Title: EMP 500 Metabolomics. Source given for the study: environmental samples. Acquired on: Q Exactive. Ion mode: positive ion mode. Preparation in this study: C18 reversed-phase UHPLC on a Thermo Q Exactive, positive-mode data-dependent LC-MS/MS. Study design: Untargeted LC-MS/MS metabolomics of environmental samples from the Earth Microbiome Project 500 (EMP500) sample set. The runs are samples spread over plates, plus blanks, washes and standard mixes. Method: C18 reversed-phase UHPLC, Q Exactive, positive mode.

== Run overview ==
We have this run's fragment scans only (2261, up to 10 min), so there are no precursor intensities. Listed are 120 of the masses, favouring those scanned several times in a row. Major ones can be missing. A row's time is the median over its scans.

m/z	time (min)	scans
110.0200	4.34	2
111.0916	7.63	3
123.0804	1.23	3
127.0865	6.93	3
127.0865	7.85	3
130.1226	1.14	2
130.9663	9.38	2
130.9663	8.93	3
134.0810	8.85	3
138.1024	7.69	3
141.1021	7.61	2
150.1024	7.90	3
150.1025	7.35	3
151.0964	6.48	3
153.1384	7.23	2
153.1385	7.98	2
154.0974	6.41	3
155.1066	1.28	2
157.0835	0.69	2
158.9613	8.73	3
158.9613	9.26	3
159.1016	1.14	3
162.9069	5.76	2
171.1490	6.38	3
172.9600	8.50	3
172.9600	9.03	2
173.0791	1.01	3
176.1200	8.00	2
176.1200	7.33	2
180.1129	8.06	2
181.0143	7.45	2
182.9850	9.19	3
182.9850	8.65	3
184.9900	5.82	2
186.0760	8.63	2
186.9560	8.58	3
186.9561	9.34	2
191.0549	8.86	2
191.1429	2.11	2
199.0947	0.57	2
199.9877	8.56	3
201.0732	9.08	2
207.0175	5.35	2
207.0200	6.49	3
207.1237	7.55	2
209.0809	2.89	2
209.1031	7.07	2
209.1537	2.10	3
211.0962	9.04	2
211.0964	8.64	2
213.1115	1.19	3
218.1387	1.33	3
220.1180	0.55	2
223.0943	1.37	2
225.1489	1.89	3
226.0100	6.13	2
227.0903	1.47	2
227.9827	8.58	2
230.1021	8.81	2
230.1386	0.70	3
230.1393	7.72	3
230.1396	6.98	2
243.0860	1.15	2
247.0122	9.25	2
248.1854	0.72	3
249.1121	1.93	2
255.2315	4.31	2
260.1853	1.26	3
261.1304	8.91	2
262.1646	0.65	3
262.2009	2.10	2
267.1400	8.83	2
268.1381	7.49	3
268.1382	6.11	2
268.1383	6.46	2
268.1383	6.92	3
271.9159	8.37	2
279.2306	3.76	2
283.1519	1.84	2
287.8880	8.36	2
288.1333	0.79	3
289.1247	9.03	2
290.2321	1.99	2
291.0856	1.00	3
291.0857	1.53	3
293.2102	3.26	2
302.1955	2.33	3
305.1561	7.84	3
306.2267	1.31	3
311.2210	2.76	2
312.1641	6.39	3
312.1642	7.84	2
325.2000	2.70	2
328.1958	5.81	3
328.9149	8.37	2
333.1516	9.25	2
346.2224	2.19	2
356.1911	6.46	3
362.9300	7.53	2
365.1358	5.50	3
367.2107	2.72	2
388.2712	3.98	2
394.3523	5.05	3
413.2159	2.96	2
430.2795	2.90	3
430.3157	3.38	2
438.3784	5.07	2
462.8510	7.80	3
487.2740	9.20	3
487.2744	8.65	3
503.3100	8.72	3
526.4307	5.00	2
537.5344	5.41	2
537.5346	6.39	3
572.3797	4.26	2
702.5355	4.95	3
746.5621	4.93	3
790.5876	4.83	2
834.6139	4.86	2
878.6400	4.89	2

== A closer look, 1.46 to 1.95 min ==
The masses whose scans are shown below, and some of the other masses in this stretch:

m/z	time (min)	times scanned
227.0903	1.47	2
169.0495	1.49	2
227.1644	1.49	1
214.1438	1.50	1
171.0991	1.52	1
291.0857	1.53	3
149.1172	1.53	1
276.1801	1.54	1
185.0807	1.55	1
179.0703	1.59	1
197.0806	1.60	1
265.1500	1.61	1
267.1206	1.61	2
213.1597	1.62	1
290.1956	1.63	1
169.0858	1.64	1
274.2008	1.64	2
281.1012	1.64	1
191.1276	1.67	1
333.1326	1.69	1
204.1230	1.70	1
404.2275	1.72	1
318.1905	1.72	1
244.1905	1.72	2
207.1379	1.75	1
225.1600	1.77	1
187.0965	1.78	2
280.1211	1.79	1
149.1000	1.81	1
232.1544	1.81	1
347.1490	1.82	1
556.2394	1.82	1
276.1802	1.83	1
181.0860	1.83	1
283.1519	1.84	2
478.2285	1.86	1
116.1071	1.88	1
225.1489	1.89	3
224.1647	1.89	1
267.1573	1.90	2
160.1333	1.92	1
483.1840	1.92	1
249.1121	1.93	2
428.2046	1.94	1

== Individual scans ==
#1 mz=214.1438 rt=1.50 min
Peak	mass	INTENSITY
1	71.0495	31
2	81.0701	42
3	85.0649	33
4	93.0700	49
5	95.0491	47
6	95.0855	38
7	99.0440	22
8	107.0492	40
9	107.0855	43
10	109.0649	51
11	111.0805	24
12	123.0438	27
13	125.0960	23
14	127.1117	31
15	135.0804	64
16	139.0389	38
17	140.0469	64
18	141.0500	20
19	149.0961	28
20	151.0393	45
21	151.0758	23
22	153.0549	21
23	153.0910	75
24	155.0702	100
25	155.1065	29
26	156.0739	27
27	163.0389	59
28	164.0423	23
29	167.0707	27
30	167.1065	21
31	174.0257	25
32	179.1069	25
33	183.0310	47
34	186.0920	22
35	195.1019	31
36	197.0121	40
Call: Fragments: 155.0702 C8H11O3+, 153.0910 C9H13O2+, 135.0804 C9H11O+. Ion C11H20NO3+, likely [M+NH4]+ of C11H16O3; structure open.

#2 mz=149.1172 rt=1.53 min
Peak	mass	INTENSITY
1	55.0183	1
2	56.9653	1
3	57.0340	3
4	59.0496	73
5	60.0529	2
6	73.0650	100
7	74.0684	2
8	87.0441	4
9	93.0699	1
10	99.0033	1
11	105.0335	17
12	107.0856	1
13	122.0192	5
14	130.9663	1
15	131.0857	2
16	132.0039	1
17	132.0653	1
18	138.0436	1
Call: Ion C7H17O3+, likely [M+H]+ of C7H16O3; structure open. Class: Organooxygen compounds.
Ranked candidates for C7H16O3 [M+H]+:
1-(1-methoxypropan-2-yloxy)propan-2-ol, COCC(C)OCC(C)O: 0.10
not listed: 0.90

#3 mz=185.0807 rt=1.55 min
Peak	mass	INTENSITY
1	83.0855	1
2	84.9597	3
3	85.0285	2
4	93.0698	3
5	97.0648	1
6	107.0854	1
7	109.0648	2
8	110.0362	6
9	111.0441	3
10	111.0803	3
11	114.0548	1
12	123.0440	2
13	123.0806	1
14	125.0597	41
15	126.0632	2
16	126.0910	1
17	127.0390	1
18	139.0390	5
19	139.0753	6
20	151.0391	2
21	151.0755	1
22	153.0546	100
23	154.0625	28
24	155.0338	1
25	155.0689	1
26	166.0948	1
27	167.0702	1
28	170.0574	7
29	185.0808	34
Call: [M+H]+ of 3,4,5-Trimethoxyphenol (C9H12O4); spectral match. COc1cc(O)cc(OC)c1OC

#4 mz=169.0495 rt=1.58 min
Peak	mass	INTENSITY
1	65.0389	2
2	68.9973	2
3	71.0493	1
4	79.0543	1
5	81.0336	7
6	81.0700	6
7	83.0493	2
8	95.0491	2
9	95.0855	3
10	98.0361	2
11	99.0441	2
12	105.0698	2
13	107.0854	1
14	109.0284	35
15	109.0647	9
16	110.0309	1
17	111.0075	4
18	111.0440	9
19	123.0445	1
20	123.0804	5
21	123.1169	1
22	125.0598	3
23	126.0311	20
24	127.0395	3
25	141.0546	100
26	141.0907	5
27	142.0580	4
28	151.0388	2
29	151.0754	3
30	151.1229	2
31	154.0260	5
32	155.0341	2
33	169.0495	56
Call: Fragment formulas: 141.0546 C7H9O3+, 111.0440 C6H7O2+, 111.0075 C5H3O3+, 109.0284 C6H5O2+, 81.0700 C6H9+, 81.0336 C5H5O+. Composition C8H9O4+; not identified further.

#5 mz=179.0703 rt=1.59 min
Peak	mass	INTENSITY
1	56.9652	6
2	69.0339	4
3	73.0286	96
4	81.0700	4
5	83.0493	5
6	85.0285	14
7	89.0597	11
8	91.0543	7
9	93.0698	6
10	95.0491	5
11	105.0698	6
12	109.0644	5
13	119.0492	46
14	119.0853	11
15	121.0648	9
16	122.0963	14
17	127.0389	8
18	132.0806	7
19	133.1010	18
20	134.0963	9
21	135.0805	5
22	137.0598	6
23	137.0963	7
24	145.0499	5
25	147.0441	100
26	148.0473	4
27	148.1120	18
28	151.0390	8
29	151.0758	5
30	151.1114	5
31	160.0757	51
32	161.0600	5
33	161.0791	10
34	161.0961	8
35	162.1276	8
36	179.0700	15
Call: Composition C10H11O3+; not identified further. May be an in-source fragment.

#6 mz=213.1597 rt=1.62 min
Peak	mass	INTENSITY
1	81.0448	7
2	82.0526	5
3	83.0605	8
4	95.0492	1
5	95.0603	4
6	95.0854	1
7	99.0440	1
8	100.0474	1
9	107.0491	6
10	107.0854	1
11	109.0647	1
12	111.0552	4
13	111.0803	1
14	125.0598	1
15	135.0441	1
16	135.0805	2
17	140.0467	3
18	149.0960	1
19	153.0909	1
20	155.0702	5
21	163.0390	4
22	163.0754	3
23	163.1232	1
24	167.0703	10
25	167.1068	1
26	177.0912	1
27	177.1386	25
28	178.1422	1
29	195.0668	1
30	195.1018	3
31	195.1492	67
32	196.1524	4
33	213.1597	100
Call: Peaks explained: 195.1492 C11H19N2O+, 177.1386 C11H17N2+. Composition C11H21N2O2+; not identified further.

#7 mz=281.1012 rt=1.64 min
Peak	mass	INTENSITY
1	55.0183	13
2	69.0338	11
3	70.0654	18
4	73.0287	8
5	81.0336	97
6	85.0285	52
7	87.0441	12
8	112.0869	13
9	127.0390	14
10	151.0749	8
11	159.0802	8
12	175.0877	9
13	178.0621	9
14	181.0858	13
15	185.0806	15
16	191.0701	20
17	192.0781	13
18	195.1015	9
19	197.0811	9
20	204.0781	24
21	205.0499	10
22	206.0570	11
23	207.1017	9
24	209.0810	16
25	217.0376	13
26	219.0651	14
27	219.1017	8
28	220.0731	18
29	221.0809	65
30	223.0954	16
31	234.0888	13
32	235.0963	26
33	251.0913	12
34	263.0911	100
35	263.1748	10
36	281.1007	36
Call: Fragments: 263.0911 C14H15O5+, 221.0809 C12H13O4+, 85.0285 C4H5O2+, 81.0336 C5H5O+. Level 4: C14H17O6+.

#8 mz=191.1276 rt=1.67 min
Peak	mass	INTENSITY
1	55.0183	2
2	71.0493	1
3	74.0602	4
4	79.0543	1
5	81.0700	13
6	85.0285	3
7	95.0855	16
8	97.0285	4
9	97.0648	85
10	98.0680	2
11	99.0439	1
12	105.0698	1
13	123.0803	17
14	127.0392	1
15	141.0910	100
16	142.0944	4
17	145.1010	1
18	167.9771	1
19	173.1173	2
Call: Fragments: 141.0910 C8H13O2+, 123.0803 C8H11O+, 97.0648 C6H9O+, 95.0855 C7H11+. Ion C9H19O4+, likely [M+H]+ of C9H18O4; structure open.
Ranked candidates for C9H18O4 [M+H]+:
2-(methoxymethyl)-4,6-dimethyloxane-3,5-diol, COCC1OC(C)C(O)C(C)C1O: 0.04
methyl (6S)-6,8-dihydroxyoctanoate, COC(=O)CCCCC(O)CCO: 0.04
2-(methoxymethyl)-5,6-dimethyloxane-3,4-diol, COCC1OC(C)C(C)C(O)C1O: 0.04
not listed: 0.88

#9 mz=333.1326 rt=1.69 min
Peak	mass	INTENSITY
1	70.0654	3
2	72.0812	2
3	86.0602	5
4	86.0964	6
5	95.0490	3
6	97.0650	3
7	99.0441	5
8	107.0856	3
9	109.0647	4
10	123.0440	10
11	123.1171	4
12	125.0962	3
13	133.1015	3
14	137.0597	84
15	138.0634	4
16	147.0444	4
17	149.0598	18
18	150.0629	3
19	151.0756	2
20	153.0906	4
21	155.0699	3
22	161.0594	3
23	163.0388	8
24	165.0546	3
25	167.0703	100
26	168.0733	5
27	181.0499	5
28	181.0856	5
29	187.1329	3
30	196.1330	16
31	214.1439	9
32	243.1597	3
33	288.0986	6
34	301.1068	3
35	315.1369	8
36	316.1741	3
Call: Assigned ions: 167.0703 C9H11O3+, 149.0598 C9H9O2+, 137.0597 C8H9O2+. Composition C18H21O6+; not identified further.

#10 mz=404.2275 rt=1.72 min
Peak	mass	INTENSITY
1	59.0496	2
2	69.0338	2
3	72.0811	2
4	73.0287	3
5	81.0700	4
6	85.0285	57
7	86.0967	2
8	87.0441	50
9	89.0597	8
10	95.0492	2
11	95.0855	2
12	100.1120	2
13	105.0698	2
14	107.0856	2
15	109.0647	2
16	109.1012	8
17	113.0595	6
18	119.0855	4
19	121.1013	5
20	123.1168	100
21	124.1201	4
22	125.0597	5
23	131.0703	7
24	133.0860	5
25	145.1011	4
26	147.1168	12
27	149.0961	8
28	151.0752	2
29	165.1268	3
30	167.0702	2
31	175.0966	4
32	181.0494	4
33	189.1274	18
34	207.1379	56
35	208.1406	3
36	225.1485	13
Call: Assigned product ions: 123.1168 C9H15+, 85.0285 C4H5O2+. Ion C19H34NO8+, likely [M+NH4]+ of C19H30O8; structure open. Class: Prenol lipids.
Ranked candidates for C19H30O8 [M+NH4]+:
CC(=O)C=C(O)C1=C(C)CC(OC2OC(CO)C(O)C(O)C2O)CC1(C)C: 0.23
CC(=O)C=CC12OC1(C)CC(OC1OC(CO)C(O)C(O)C1O)CC2(C)C: 0.08
Sonchuionoside C, CC(=O)C=CC1=C(C)C(O)C(OC2OC(CO)C(O)C(O)C2O)CC1(C)C: 0.06
Citroside A, CC(=O)C=C=C1C(C)(C)CC(O)CC1(C)OC1OC(CO)C(O)C(O)C1O: 0.04
not listed: 0.59

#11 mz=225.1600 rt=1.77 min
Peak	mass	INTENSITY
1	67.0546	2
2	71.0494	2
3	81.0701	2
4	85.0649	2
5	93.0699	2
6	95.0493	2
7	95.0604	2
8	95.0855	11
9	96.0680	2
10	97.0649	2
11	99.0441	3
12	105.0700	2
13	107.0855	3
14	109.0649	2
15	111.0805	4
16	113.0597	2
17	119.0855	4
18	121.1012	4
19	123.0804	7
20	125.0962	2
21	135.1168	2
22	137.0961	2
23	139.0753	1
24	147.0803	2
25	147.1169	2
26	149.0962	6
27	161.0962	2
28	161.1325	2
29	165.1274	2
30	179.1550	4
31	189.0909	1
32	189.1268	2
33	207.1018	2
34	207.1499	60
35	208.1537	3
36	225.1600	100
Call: Ion C12H21N2O2+, likely [M+H]+ of C12H20N2O2; structure open.

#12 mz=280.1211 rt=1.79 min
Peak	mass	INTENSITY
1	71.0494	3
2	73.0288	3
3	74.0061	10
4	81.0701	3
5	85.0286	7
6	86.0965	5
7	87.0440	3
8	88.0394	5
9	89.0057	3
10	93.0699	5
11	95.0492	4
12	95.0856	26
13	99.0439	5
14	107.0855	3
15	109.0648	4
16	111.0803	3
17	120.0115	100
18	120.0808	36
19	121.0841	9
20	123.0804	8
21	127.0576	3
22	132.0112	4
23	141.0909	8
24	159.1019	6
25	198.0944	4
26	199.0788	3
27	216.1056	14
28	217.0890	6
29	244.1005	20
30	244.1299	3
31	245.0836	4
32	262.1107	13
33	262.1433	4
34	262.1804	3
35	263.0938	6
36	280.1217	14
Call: Ion C11H22NO5S+, likely [M+H]+ of C11H21NO5S; structure open. Class: Carboxylic acids and derivatives.
Ranked candidates for C11H21NO5S [M+H]+:
CCCCCC(O)C(SCC(N)C(=O)O)C(=O)O (in silico): 0.15
not listed: 0.85

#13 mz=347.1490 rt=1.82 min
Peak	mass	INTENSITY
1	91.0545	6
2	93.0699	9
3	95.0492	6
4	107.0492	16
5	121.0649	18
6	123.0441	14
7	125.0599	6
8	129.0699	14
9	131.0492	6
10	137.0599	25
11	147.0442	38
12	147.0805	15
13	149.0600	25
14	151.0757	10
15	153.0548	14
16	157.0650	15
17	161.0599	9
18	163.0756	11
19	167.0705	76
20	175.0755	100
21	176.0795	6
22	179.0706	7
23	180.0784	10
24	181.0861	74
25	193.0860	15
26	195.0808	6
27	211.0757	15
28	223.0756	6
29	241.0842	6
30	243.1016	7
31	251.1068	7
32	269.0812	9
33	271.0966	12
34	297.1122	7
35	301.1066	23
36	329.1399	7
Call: Composition C19H23O6+; not identified further.

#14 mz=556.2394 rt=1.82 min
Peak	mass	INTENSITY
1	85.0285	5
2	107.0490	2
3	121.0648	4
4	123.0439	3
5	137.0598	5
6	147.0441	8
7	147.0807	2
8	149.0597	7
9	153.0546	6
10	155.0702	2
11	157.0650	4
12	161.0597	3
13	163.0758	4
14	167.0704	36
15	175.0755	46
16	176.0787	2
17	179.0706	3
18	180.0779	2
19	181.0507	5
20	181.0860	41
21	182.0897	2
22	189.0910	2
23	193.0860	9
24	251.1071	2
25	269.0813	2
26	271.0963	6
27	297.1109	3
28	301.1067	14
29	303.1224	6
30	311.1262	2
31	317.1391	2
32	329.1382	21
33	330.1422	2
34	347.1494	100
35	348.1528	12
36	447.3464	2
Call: Assigned product ions: 347.1494 C19H23O6+, 329.1382 C19H21O5+, 301.1067 C17H17O5+, 181.0860 C10H13O3+, 175.0755 C11H11O2+, 167.0704 C9H11O3+. Ion C26H38NO12+, likely [M+NH4]+ of C26H34O12; structure open. Class: 2-arylbenzofuran flavonoids.

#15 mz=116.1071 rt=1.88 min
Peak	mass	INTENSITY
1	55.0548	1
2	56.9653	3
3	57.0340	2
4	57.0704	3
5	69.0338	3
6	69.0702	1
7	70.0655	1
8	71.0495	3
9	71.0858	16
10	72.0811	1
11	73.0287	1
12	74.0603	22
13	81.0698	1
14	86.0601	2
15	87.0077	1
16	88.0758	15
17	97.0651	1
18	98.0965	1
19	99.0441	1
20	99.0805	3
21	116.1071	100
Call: Composition C6H14NO+; not identified further. Class: Fatty Acyls.

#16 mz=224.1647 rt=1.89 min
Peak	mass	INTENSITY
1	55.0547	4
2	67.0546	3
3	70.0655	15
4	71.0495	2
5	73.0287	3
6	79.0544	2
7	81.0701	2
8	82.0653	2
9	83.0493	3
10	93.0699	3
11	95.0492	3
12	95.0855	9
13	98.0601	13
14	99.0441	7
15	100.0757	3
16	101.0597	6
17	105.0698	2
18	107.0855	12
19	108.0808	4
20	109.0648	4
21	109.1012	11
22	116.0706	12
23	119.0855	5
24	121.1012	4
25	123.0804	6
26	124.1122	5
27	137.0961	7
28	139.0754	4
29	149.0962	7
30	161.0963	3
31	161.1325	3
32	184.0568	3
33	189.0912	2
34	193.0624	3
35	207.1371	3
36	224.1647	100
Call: Ion formula probably C13H22NO2+.

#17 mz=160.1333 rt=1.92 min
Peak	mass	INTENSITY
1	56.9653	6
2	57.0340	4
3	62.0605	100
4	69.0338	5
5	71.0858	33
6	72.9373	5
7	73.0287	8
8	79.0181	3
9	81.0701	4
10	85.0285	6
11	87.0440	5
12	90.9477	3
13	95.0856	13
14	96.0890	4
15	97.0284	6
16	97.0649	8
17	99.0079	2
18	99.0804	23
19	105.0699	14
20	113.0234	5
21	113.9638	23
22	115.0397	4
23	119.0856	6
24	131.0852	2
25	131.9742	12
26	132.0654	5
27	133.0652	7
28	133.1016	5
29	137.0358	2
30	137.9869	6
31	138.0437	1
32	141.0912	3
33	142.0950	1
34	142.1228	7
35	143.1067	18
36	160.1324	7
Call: Composition C8H18NO2+; not identified further.

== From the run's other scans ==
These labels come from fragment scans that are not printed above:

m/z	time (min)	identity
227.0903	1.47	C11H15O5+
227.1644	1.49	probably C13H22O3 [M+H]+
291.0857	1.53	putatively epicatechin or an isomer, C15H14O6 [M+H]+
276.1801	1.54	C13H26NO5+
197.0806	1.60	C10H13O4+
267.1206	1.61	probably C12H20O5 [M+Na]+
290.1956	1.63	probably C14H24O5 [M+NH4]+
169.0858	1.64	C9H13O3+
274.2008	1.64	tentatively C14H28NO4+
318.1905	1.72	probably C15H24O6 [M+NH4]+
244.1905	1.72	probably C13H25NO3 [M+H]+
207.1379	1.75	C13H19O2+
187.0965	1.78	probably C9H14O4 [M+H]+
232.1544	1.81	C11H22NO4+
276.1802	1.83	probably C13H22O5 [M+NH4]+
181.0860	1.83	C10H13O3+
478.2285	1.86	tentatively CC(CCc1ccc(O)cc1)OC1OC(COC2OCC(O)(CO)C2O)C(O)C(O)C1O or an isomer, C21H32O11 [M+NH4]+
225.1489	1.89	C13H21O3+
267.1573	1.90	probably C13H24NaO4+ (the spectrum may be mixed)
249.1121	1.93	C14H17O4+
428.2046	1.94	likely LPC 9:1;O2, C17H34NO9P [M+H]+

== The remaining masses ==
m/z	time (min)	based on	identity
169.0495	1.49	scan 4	C8H9O4+
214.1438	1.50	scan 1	probably C11H16O3 [M+NH4]+
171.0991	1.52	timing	probably [M+Na]+ of the molecule that gives 149.1172 (C7H16O3)
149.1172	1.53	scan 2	probably C7H16O3 [M+H]+
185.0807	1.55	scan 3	putatively 3,4,5-Trimethoxyphenol, C9H12O4 [M+H]+
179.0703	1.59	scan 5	C10H11O3+
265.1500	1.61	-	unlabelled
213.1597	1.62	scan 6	C11H21N2O2+
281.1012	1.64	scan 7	C14H17O6+
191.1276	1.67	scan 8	probably C9H18O4 [M+H]+
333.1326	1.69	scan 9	C18H21O6+
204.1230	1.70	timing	probably [M+NH4]+ of the molecule that gives 187.0965 (C9H14O4)
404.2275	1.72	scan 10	probably C19H30O8 [M+NH4]+
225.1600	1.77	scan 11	probably C12H20N2O2 [M+H]+
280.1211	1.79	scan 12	probably C11H21NO5S [M+H]+
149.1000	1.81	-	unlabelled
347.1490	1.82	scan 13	C19H23O6+
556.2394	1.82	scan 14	probably C26H34O12 [M+NH4]+
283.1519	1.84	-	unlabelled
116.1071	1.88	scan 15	C6H14NO+
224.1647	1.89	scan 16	tentatively C13H22NO2+
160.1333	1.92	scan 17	C8H18NO2+
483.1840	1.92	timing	probably [M+Na]+ of the molecule that gives 478.2285 (C21H32O11)

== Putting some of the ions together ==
- At 1.53 min, 2 masses probably come from one molecule, C7H16O3: 149.1172 [M+H]+ and 171.0991 [M+Na]+.
- At 1.78 min, 2 masses probably come from one molecule, C9H14O4: 187.0965 [M+H]+ and 204.1230 [M+NH4]+.
- At 1.86 min, 2 masses probably come from one molecule, tentatively CC(CCc1ccc(O)cc1)OC1OC(COC2OCC(O)(CO)C2O)C(O)C(O)C1O or an isomer (C21H32O11): 478.2285 [M+NH4]+ and 483.1840 [M+Na]+.